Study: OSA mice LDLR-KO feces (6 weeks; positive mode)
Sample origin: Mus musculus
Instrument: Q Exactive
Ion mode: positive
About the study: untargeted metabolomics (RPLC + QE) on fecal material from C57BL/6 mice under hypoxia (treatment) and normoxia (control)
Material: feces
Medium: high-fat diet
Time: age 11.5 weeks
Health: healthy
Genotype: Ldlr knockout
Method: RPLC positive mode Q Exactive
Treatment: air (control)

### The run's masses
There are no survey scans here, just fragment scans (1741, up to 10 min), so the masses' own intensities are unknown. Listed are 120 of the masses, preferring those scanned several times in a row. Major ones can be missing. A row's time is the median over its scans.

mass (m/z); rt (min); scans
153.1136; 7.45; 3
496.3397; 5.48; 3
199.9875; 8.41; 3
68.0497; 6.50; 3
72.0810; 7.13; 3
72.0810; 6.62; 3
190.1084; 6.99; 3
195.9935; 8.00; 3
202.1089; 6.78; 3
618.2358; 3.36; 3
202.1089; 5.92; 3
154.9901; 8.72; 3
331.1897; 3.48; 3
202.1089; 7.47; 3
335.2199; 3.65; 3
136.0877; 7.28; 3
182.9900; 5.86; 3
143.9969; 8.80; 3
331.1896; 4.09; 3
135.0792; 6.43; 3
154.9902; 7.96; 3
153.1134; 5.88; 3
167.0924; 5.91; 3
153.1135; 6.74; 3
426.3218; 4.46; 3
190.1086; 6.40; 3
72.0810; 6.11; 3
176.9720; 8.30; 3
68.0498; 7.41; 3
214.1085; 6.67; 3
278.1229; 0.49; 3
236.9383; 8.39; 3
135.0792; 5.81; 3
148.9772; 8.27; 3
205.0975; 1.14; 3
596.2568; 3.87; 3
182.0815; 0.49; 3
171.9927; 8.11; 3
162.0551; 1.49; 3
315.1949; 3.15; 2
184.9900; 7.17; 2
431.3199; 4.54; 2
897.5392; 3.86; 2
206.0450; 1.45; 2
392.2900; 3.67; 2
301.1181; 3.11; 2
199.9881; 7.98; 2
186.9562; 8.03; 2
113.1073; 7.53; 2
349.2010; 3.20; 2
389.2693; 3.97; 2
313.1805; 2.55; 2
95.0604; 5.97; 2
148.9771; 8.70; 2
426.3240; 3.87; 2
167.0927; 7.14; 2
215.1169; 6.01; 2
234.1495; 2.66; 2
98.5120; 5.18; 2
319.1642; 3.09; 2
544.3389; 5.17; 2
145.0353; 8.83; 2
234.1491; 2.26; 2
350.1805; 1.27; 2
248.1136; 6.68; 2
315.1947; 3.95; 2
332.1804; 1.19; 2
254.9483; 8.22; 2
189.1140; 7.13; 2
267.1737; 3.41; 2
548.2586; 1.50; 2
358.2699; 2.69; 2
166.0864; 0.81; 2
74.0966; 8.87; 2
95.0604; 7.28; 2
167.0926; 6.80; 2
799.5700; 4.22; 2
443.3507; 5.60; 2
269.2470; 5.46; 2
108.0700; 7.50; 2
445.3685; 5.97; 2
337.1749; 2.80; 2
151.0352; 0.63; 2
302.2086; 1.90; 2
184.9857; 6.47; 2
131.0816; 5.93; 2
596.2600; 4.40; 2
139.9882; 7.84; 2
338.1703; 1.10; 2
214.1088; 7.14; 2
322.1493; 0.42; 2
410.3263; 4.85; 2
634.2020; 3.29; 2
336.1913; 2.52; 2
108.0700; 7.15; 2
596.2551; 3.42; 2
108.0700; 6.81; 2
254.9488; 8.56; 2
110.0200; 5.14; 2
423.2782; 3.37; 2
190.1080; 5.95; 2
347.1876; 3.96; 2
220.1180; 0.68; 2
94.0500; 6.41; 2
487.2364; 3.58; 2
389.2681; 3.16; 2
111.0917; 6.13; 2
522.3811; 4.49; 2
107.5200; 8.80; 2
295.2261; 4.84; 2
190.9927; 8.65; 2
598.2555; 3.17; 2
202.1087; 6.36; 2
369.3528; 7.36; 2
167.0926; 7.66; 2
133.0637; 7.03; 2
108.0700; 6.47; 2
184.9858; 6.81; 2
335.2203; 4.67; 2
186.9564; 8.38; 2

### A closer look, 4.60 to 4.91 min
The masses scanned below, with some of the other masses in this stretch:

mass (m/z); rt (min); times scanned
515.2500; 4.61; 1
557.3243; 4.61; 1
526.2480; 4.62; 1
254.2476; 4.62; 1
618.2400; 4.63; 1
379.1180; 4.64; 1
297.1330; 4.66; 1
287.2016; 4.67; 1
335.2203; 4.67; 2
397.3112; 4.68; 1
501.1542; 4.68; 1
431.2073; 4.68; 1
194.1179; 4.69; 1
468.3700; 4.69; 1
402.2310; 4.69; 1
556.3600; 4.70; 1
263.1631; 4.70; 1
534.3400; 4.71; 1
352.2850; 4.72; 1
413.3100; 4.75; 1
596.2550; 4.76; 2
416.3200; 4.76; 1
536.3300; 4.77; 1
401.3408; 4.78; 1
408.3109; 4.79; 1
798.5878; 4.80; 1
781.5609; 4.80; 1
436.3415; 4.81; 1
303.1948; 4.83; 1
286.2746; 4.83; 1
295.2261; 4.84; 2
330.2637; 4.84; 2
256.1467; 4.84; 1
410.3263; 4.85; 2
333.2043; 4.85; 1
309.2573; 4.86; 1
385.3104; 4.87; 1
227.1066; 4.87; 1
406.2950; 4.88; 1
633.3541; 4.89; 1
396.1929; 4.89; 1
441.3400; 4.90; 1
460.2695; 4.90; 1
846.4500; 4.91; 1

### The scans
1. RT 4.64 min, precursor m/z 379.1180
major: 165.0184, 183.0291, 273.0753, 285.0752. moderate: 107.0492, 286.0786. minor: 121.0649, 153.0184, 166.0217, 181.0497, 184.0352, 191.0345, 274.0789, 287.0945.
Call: C22H19O6+; most likely C22H18O6 as [M+H]+. No structure assigned. (p = 0.99). Class: Diarylheptanoids.
Possible structures for C22H18O6 [M+H]+ (probability): Phelligrin A, O=C1CC(c2ccc(O)cc2)Oc2cc(O)c(Cc3ccccc3O)c(O)c21, p=0.13; O=C1CC(c2ccc(O)cc2)Oc2c(Cc3ccccc3O)c(O)cc(O)c21 (in silico), p=0.04; not listed, p=0.83
Assigned peaks: 107.0492 = C7H7O+; 121.0649 = C8H9O+; 153.0184 = C7H5O4+; 165.0184 = C8H5O4+; 181.0497 = C9H9O4+; 183.0291 = C8H7O5+; 191.0345 = C10H7O4+; 273.0753 = C15H13O5+; 285.0752 = C16H13O5+ loss of C6H6O

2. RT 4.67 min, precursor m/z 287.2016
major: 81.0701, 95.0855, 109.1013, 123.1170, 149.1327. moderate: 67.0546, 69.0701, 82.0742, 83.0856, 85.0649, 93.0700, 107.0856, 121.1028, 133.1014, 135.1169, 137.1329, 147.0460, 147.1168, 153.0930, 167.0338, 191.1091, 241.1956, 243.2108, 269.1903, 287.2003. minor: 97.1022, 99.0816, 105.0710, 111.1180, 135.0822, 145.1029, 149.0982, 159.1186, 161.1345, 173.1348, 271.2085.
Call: Composition C19H27O2+; not identified further. (p = 1.00).
Assigned peaks: 67.0546 = C5H7+; 69.0701 = C5H9+; 81.0701 = C6H9+; 83.0856 = C6H11+; 85.0649 = C5H9O+; 93.0700 = C7H9+; 95.0855 = C7H11+; 97.1022 = C7H13+; 99.0816 = C6H11O+; 105.0710 = C8H9+; 107.0856 = C8H11+; 109.1013 = C8H13+; 111.1180 = C8H15+; 123.1170 = C9H15+; 133.1014 = C10H13+; 135.1169 = C10H15+; 137.1329 = C10H17+; 147.1168 = C11H15+; 149.1327 = C11H17+; 241.1956 = C18H25+ loss of CH2O2; 243.2108 = C18H27+ loss of CO2; 269.1903 = C19H25O+ loss of H2O; 287.2003 = precursor

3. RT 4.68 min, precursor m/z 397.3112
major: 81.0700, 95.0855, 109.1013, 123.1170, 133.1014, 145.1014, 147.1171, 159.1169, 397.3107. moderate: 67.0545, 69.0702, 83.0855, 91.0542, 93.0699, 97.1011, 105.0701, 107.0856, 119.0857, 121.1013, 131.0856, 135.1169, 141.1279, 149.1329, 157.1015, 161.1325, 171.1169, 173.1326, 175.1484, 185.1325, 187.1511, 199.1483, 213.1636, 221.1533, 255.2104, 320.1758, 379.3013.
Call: Composition C27H41O2+; not identified further. (p = 1.00). Class: Steroids and steroid derivatives.
Assigned peaks: 67.0545 = C5H7+; 69.0702 = C5H9+; 81.0700 = C6H9+; 83.0855 = C6H11+; 91.0542 = C7H7+; 93.0699 = C7H9+; 95.0855 = C7H11+; 97.1011 = C7H13+; 105.0701 = C8H9+; 107.0856 = C8H11+; 109.1013 = C8H13+; 119.0857 = C9H11+; 121.1013 = C9H13+; 123.1170 = C9H15+; 131.0856 = C10H11+; 133.1014 = C10H13+; 135.1169 = C10H15+; 141.1279 = C9H17O+; 145.1014 = C11H13+; 147.1171 = C11H15+; 149.1329 = C11H17+; 157.1015 = C12H13+; 159.1169 = C12H15+; 161.1325 = C12H17+; 171.1169 = C13H15+; 173.1326 = C13H17+; 175.1484 = C13H19+; 185.1325 = C14H17+; 199.1483 = C15H19+; 213.1636 = C16H21+; 221.1533 = C14H21O2+; 255.2104 = C19H27+; 379.3013 = C27H39O+ loss of H2O; 397.3107 = precursor

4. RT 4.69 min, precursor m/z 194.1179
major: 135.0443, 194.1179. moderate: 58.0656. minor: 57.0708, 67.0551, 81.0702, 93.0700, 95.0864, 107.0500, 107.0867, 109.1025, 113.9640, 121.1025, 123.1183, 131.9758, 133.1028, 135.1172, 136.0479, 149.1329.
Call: Composition C11H16NO2+; not identified further. (p = 1.00).
Assigned peaks: 57.0708 = C4H9+; 58.0656 = C3H8N+; 67.0551 = C5H7+; 81.0702 = C6H9+; 93.0700 = C7H9+; 95.0864 = C7H11+ loss of C4H5NO2; 107.0500 = C7H7O+ loss of C4H9NO; 107.0867 = C8H11+ loss of C3H5NO2; 121.1025 = C9H13+ loss of C2H3NO2; 135.0443 = C8H7O2+ loss of C3H9N; 135.1172 = C10H15+ loss of CHNO2; 194.1179 = precursor

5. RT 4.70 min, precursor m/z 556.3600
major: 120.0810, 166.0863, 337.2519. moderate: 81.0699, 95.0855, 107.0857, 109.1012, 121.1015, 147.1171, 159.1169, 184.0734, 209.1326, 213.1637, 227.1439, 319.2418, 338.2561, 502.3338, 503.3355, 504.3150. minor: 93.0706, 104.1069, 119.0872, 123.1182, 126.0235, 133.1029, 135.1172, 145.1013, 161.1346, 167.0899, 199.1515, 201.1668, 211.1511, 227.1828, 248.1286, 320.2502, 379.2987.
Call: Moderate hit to Phe-CA, CC(CCC(=O)NC(Cc1ccccc1)C(=O)O)C1CCC2C3C(O)CC4CC(O)CCC4(C)C3CC(O)C12C; C33H49NO6 as [M+H]+. The formula is firmer than the structure. Could also be Phe-gMCA (CC(CCC(=O)NC(Cc1ccccc1)C(=O)O)C1CCC2C3C(O)C(O)C4CC(O)CCC4(C)C3CCC12C).
Assigned peaks: 81.0699 = C6H9+; 93.0706 = C7H9+; 95.0855 = C7H11+; 107.0857 = C8H11+; 109.1012 = C8H13+; 120.0810 = C8H10N+; 121.1015 = C9H13+; 145.1013 = C11H13+; 147.1171 = C11H15+; 159.1169 = C12H15+; 166.0863 = C9H12NO2+; 209.1326 = C16H17+; 213.1637 = C16H21+; 227.1439 = C16H19O+; 248.1286 = C14H18NO3+; 319.2418 = C24H31+; 337.2519 = C24H33O+; 502.3338 = C33H44NO3+ loss of 3 H2O

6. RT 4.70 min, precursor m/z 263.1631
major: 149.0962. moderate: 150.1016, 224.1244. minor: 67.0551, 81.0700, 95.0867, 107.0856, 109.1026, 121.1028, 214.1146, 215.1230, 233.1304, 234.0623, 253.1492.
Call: C16H23O3+; most likely C16H22O3 as [M+H]+. No structure assigned. (p = 0.89).
Assigned peaks: 67.0551 = C5H7+; 81.0700 = C6H9+; 95.0867 = C7H11+; 107.0856 = C8H11+; 149.0962 = C10H13O+

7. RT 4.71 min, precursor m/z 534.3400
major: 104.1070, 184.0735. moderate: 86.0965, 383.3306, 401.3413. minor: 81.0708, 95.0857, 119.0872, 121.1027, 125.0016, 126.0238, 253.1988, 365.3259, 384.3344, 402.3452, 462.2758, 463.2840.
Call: Small ions: 104.1070 C5H14NO+, 95.0857 C7H11+, 86.0965 C5H12N+. No formula scored well. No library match.

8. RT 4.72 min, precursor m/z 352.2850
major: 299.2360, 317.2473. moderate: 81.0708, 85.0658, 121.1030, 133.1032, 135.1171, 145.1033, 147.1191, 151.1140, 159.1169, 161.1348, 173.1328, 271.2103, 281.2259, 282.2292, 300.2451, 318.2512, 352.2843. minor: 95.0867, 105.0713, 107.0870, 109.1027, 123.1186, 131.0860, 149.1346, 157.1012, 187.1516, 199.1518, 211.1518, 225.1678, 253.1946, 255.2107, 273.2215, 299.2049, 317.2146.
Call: C21H38NO3+; most likely C21H34O3 as [M+NH4]+. No structure assigned. (p = 0.92). Class: Steroids and steroid derivatives.
Possible structures for C21H34O3 [M+NH4]+ (probability): 5alpha-pregnan-3alpha,11beta-diol-20-one, CC(=O)C1CCC2C3CCC4CC(O)CCC4(C)C3C(O)CC12C, p=0.14; CC(=O)C1CCC2C3CC(O)C4CC(O)CCC4(C)C3CCC12C, p=0.10; 3alpha,12alpha-Dihydroxy-5beta-pregnan-20-one, CC(=O)C1CCC2C3CCC4CC(O)CCC4(C)C3CC(O)C12C, p=0.04; CC(=O)C1(O)CCC2C3CCC4CC(O)CCC4(C)C3CCC21C, p=0.04; not listed, p=0.68
Assigned peaks: 81.0708 = C6H9+; 85.0658 = C5H9O+; 95.0867 = C7H11+; 131.0860 = C10H11+; 135.1171 = C10H15+; 157.1012 = C12H13+; 159.1169 = C12H15+; 173.1328 = C13H17+; 253.1946 = C19H25+; 255.2107 = C19H27+; 273.2215 = C19H29O+; 281.2259 = C21H29+; 299.2360 = C21H31O+ loss of 2 H2O + NH3; 300.2451 = C21H32O+•; 317.2473 = C21H33O2+ loss of H2O + NH3; 352.2843 = precursor

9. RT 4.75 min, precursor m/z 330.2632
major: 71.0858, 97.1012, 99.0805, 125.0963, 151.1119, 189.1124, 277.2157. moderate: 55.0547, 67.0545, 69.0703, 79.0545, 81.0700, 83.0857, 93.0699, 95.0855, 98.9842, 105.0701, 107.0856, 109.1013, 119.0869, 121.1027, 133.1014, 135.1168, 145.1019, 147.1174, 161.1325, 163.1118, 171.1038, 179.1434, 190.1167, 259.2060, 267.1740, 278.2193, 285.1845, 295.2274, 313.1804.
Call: C18H36NO4+; most likely C18H32O4 as [M+NH4]+. No structure assigned. (p = 0.97). Class: Fatty Acyls.
Assigned peaks: 55.0547 = C4H7+; 67.0545 = C5H7+; 69.0703 = C5H9+; 71.0858 = C5H11+; 79.0545 = C6H7+; 81.0700 = C6H9+; 83.0857 = C6H11+; 93.0699 = C7H9+; 95.0855 = C7H11+; 97.1012 = C7H13+; 99.0805 = C6H11O+; 105.0701 = C8H9+; 107.0856 = C8H11+; 109.1013 = C8H13+; 125.0963 = C8H13O+; 133.1014 = C10H13+; 135.1168 = C10H15+; 145.1019 = C11H13+; 147.1174 = C11H15+; 151.1119 = C10H15O+; 161.1325 = C12H17+; 163.1118 = C11H15O+; 179.1434 = C12H19O+; 189.1124 = C9H17O4+; 259.2060 = C18H27O+; 277.2157 = C18H29O2+ loss of 2 H2O + NH3; 295.2274 = C18H31O3+ loss of H2O + NH3

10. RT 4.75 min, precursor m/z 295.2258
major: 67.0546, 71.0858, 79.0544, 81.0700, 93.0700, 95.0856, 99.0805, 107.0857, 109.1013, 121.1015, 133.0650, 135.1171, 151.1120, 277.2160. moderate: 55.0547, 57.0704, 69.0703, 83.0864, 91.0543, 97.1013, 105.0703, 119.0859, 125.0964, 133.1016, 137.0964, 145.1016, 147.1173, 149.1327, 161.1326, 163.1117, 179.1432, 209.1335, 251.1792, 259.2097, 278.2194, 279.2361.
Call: Elutes with scan 9, and the two masses fit one molecule, C18H32O4, as [M+NH4]+ there and [M+H-H2O]+ here. So this ion is probably C18H31O3+.
Assigned peaks: 55.0547 = C4H7+; 57.0704 = C4H9+; 67.0546 = C5H7+; 69.0703 = C5H9+; 71.0858 = C5H11+; 79.0544 = C6H7+; 81.0700 = C6H9+; 83.0864 = C6H11+; 91.0543 = C7H7+; 93.0700 = C7H9+; 95.0856 = C7H11+; 97.1013 = C7H13+; 99.0805 = C6H11O+; 105.0703 = C8H9+; 107.0857 = C8H11+; 109.1013 = C8H13+; 119.0859 = C9H11+; 121.1015 = C9H13+; 125.0964 = C8H13O+; 133.0650 = C9H9O+; 133.1016 = C10H13+; 135.1171 = C10H15+; 137.0964 = C9H13O+; 145.1016 = C11H13+; 147.1173 = C11H15+; 149.1327 = C11H17+; 151.1120 = C10H15O+; 161.1326 = C12H17+; 163.1117 = C11H15O+; 179.1432 = C12H19O+; 277.2160 = C18H29O2+ loss of H2O

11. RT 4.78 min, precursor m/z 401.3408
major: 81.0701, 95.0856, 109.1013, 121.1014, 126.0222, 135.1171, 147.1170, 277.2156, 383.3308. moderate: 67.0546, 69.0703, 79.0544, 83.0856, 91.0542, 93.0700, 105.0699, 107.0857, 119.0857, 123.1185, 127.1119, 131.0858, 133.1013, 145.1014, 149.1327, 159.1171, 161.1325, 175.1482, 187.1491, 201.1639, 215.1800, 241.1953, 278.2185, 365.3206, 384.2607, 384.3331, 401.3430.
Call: Composition C27H45O2+; not identified further. (p = 1.00).
Assigned peaks: 67.0546 = C5H7+; 69.0703 = C5H9+; 79.0544 = C6H7+; 81.0701 = C6H9+; 83.0856 = C6H11+; 91.0542 = C7H7+; 93.0700 = C7H9+; 95.0856 = C7H11+; 105.0699 = C8H9+; 107.0857 = C8H11+; 109.1013 = C8H13+; 119.0857 = C9H11+; 121.1014 = C9H13+; 127.1119 = C8H15O+; 131.0858 = C10H11+; 133.1013 = C10H13+; 135.1171 = C10H15+; 145.1014 = C11H13+; 147.1170 = C11H15+; 149.1327 = C11H17+; 159.1171 = C12H15+; 161.1325 = C12H17+; 175.1482 = C13H19+; 187.1491 = C14H19+; 201.1639 = C15H21+; 215.1800 = C16H23+; 241.1953 = C18H25+; 277.2156 = C18H29O2+; 365.3206 = C27H41+ loss of 2 H2O; 383.3308 = C27H43O+ loss of H2O; 401.3430 = precursor

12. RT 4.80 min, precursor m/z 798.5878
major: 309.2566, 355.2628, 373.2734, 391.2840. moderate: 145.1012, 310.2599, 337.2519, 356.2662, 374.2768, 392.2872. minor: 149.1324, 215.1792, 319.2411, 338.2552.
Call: Likely 12-Ketolithocholic acid, CC(CCC(=O)O)C1CCC2C3CCC4CC(O)CCC4(C)C3CC(=O)C12C or a close isomer (C24H38O4, [2M+NH4]+). (p = 0.77). Class: Steroids and steroid derivatives. This ion alone may not settle the call.
Assigned peaks: 145.1012 = C11H13+; 149.1324 = C11H17+; 215.1792 = C16H23+; 309.2566 = C23H33+; 319.2411 = C24H31+; 337.2519 = C24H33O+; 355.2628 = C24H35O2+; 373.2734 = C24H37O3+; 391.2840 = C24H39O4+

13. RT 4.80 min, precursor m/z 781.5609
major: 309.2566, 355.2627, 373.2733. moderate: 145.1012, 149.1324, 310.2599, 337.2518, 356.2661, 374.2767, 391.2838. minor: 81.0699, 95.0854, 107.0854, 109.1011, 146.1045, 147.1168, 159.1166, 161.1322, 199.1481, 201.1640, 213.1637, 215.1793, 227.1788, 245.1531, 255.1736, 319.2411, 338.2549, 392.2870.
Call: Elutes with scan 12, and the two masses fit one molecule, C24H38O4, as [2M+NH4]+ there and [2M+H]+ here. The ion is then C48H77O8+.
Assigned peaks: 81.0699 = C6H9+; 95.0854 = C7H11+; 107.0854 = C8H11+; 109.1011 = C8H13+; 145.1012 = C11H13+; 147.1168 = C11H15+; 149.1324 = C11H17+; 159.1166 = C12H15+; 161.1322 = C12H17+; 199.1481 = C15H19+; 201.1640 = C15H21+; 213.1637 = C16H21+; 215.1793 = C16H23+; 227.1788 = C17H23+; 245.1531 = C16H21O2+; 255.1736 = C18H23O+; 309.2566 = C23H33+; 319.2411 = C24H31+; 337.2518 = C24H33O+; 355.2627 = C24H35O2+; 373.2733 = C24H37O3+; 391.2838 = C24H39O4+

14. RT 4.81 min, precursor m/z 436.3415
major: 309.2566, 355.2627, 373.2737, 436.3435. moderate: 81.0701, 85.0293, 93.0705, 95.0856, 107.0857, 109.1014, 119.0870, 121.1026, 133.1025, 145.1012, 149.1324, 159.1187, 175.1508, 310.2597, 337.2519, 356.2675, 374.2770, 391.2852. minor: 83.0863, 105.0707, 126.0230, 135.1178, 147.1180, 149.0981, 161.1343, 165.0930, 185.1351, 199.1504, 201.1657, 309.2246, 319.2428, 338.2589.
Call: Composition C26H46NO4+; not identified further. (p = 0.91). Class: Steroids and steroid derivatives.
Assigned peaks: 81.0701 = C6H9+; 83.0863 = C6H11+; 85.0293 = C4H5O2+; 93.0705 = C7H9+; 95.0856 = C7H11+; 105.0707 = C8H9+; 107.0857 = C8H11+; 109.1014 = C8H13+; 133.1025 = C10H13+; 135.1178 = C10H15+; 145.1012 = C11H13+; 147.1180 = C11H15+; 149.1324 = C11H17+; 309.2566 = C23H33+; 319.2428 = C24H31+; 337.2519 = C24H33O+; 355.2627 = C24H35O2+; 373.2737 = C24H37O3+; 391.2852 = C24H39O4+ loss of C2H7N; 436.3435 = precursor

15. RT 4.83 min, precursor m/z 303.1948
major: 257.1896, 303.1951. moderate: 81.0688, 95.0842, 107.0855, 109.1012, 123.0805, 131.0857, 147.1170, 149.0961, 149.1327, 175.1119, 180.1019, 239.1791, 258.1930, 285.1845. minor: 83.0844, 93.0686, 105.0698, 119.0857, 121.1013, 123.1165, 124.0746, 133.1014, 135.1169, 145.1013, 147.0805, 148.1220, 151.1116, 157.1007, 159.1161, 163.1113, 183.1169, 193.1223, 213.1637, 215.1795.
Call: C19H27O3+; most likely C19H26O3 as [M+H]+. No structure assigned. (p = 0.93).
Possible structures for C19H26O3 [M+H]+ (probability): CC12CCCC3(OC1=O)C2CCC12CC(=O)C(CCC13C)C2, p=0.13; CC12CCCC3(COC1=O)C1CCC4CC1(CCC23)CC4=O, p=0.11; not listed, p=0.76
Assigned peaks: 81.0688 = C6H9+; 83.0844 = C6H11+; 105.0698 = C8H9+; 107.0855 = C8H11+; 109.1012 = C8H13+; 119.0857 = C9H11+; 121.1013 = C9H13+; 123.0805 = C8H11O+; 123.1165 = C9H15+; 131.0857 = C10H11+; 133.1014 = C10H13+; 135.1169 = C10H15+; 145.1013 = C11H13+; 147.0805 = C10H11O+; 147.1170 = C11H15+; 149.0961 = C10H13O+; 149.1327 = C11H17+; 151.1116 = C10H15O+; 157.1007 = C12H13+; 159.1161 = C12H15+; 163.1113 = C11H15O+; 175.1119 = C12H15O+; 183.1169 = C14H15+; 193.1223 = C12H17O2+; 213.1637 = C16H21+ loss of C3H6O3; 215.1795 = C16H23+ loss of C3H4O3; 239.1791 = C18H23+ loss of CH2O2 + H2O; 257.1896 = C18H25O+ loss of CH2O2; 285.1845 = C19H25O2+ loss of H2O; 303.1951 = precursor

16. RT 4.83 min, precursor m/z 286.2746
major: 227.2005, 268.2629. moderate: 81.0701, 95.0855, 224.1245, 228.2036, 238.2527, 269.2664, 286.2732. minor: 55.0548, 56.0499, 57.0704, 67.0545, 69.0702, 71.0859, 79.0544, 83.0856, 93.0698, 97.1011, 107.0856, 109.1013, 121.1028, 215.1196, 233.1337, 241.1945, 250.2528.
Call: C17H36NO2+; most likely C17H35NO2 as [M+H]+. No structure assigned. (p = 0.91).
Assigned peaks: 55.0548 = C4H7+; 56.0499 = C3H6N+; 57.0704 = C4H9+; 67.0545 = C5H7+; 69.0702 = C5H9+; 71.0859 = C5H11+; 79.0544 = C6H7+; 81.0701 = C6H9+; 83.0856 = C6H11+; 93.0698 = C7H9+; 95.0855 = C7H11+; 97.1011 = C7H13+; 107.0856 = C8H11+; 109.1013 = C8H13+; 227.2005 = C14H27O2+ loss of C3H9N; 238.2527 = C16H32N+ loss of CH4O2; 250.2528 = C17H32N+ loss of 2 H2O; 268.2629 = C17H34NO+ loss of H2O; 286.2732 = precursor

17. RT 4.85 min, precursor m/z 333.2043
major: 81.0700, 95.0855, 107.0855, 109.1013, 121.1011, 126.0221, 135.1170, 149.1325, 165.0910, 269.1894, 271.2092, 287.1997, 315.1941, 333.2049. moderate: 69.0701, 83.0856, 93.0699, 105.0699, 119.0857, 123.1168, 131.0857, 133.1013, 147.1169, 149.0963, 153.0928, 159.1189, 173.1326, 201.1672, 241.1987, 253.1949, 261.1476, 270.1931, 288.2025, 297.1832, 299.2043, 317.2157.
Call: Composition C20H29O4+; not identified further. (p = 1.00).
Assigned peaks: 69.0701 = C5H9+; 81.0700 = C6H9+; 83.0856 = C6H11+; 93.0699 = C7H9+; 95.0855 = C7H11+; 105.0699 = C8H9+; 107.0855 = C8H11+; 109.1013 = C8H13+; 119.0857 = C9H11+; 121.1011 = C9H13+; 123.1168 = C9H15+; 131.0857 = C10H11+; 133.1013 = C10H13+; 135.1170 = C10H15+; 147.1169 = C11H15+; 149.0963 = C10H13O+; 149.1325 = C11H17+; 165.0910 = C10H13O2+; 173.1326 = C13H17+; 253.1949 = C19H25+ loss of CH4O4; 261.1476 = C16H21O3+ loss of C4H8O; 269.1894 = C19H25O+ loss of CH2O2 + H2O; 287.1997 = C19H27O2+ loss of CH2O2; 297.1832 = C20H25O2+ loss of 2 H2O; 315.1941 = C20H27O3+ loss of H2O; 333.2049 = precursor

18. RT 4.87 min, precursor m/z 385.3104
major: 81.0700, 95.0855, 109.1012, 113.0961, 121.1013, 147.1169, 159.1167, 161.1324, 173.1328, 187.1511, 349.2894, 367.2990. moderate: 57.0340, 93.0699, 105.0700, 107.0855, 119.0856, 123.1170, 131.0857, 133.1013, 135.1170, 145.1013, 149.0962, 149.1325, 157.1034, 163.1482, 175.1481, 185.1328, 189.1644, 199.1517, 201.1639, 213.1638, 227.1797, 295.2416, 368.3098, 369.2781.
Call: Composition C26H41O2+; not identified further. (p = 0.98). Class: Steroids and steroid derivatives.
Assigned peaks: 57.0340 = C3H5O+; 81.0700 = C6H9+; 93.0699 = C7H9+; 95.0855 = C7H11+; 105.0700 = C8H9+; 107.0855 = C8H11+; 109.1012 = C8H13+; 113.0961 = C7H13O+; 119.0856 = C9H11+; 121.1013 = C9H13+; 123.1170 = C9H15+; 131.0857 = C10H11+; 133.1013 = C10H13+; 135.1170 = C10H15+; 145.1013 = C11H13+; 147.1169 = C11H15+; 149.0962 = C10H13O+; 149.1325 = C11H17+; 159.1167 = C12H15+; 161.1324 = C12H17+; 163.1482 = C12H19+; 173.1328 = C13H17+; 175.1481 = C13H19+; 185.1328 = C14H17+; 189.1644 = C14H21+; 201.1639 = C15H21+; 213.1638 = C16H21+; 227.1797 = C17H23+; 295.2416 = C22H31+ loss of C4H10O2; 349.2894 = C26H37+ loss of 2 H2O; 367.2990 = C26H39O+ loss of H2O; 368.3098 = C26H40O+•; 369.2781 = C25H37O2+ loss of CH4

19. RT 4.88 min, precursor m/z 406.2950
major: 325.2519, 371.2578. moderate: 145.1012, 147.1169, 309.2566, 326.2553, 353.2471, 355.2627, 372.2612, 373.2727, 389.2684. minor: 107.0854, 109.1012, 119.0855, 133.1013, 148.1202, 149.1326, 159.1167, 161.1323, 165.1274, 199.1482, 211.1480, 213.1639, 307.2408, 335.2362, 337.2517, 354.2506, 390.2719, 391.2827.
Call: C24H40NO4+; most likely C24H36O4 as [M+NH4]+. No structure assigned. (p = 0.98). Class: Steroids and steroid derivatives.
Possible structures for C24H36O4 [M+NH4]+ (probability): 3,12-Diketocholanic acid, CC(CCC(=O)O)C1CCC2C3CCC4CC(=O)CCC4(C)C3CC(=O)C12C, p=0.45; 3,7-Diketocholanic acid, CC(CCC(=O)O)C1CCC2C3C(=O)CC4CC(=O)CCC4(C)C3CCC12C, p=0.07; not listed, p=0.48
Assigned peaks: 107.0854 = C8H11+; 109.1012 = C8H13+; 119.0855 = C9H11+; 133.1013 = C10H13+; 145.1012 = C11H13+; 147.1169 = C11H15+; 149.1326 = C11H17+; 159.1167 = C12H15+; 161.1323 = C12H17+; 165.1274 = C11H17O+; 199.1482 = C15H19+; 211.1480 = C16H19+; 213.1639 = C16H21+; 307.2408 = C23H31+; 309.2566 = C23H33+; 325.2519 = C23H33O+; 335.2362 = C24H31O+; 353.2471 = C24H33O2+ loss of 2 H2O + NH3; 371.2578 = C24H35O3+ loss of H2O + NH3; 389.2684 = C24H37O4+ loss of NH3

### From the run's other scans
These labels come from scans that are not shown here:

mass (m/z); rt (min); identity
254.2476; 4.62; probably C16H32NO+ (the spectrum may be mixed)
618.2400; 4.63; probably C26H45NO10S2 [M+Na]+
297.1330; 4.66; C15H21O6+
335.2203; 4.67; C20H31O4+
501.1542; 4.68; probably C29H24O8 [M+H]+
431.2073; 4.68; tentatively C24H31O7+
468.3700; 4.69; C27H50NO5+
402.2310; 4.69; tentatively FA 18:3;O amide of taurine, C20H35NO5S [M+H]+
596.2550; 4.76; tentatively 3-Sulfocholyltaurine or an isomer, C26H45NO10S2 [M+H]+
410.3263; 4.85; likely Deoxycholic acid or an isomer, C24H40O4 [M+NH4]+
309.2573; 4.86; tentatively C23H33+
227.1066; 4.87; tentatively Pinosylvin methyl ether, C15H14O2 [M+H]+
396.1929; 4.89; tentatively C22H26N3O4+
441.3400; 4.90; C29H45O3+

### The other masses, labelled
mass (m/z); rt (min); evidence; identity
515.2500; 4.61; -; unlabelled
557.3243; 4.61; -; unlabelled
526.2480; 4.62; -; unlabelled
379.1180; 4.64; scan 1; probably C22H18O6 [M+H]+
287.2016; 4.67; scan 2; C19H27O2+
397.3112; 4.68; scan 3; C27H41O2+
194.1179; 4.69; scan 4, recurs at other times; C11H16NO2+ (perhaps background, or a peak's tail)
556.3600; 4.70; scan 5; tentatively Phe-CA or an isomer, C33H49NO6 [M+H]+
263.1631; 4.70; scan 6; probably C16H22O3 [M+H]+
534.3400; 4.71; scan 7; unlabelled
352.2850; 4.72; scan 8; probably C21H34O3 [M+NH4]+
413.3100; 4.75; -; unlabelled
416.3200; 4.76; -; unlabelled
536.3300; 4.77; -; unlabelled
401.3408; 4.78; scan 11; C27H45O2+
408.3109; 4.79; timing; probably [M+NH4]+ of the molecule that gives 798.5878 (likely 12-Ketolithocholic acid or an isomer)
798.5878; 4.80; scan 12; likely 12-Ketolithocholic acid or an isomer, C24H38O4 [2M+NH4]+
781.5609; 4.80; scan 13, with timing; probably [2M+H]+ of the molecule that gives 798.5878 (likely 12-Ketolithocholic acid or an isomer)
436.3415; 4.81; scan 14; C26H46NO4+
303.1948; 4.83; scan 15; probably C19H26O3 [M+H]+
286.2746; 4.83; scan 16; probably C17H35NO2 [M+H]+
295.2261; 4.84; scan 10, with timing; probably [M+H-H2O]+ of the molecule that gives 330.2637 (C18H32O4)
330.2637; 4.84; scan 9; probably C18H32O4 [M+NH4]+
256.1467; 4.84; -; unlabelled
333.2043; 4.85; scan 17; C20H29O4+
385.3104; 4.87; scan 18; C26H41O2+
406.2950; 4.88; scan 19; probably C24H36O4 [M+NH4]+
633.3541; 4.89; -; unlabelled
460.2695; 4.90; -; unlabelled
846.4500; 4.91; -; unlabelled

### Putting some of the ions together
- At 4.80 min, 3 masses probably come from one molecule, likely 12-Ketolithocholic acid or an isomer (C24H38O4): 798.5878 [2M+NH4]+, 408.3109 [M+NH4]+ and 781.5609 [2M+H]+.
- At 4.84 min, 2 masses probably come from one molecule, C18H32O4: 330.2637 [M+NH4]+ and 295.2261 [M+H-H2O]+.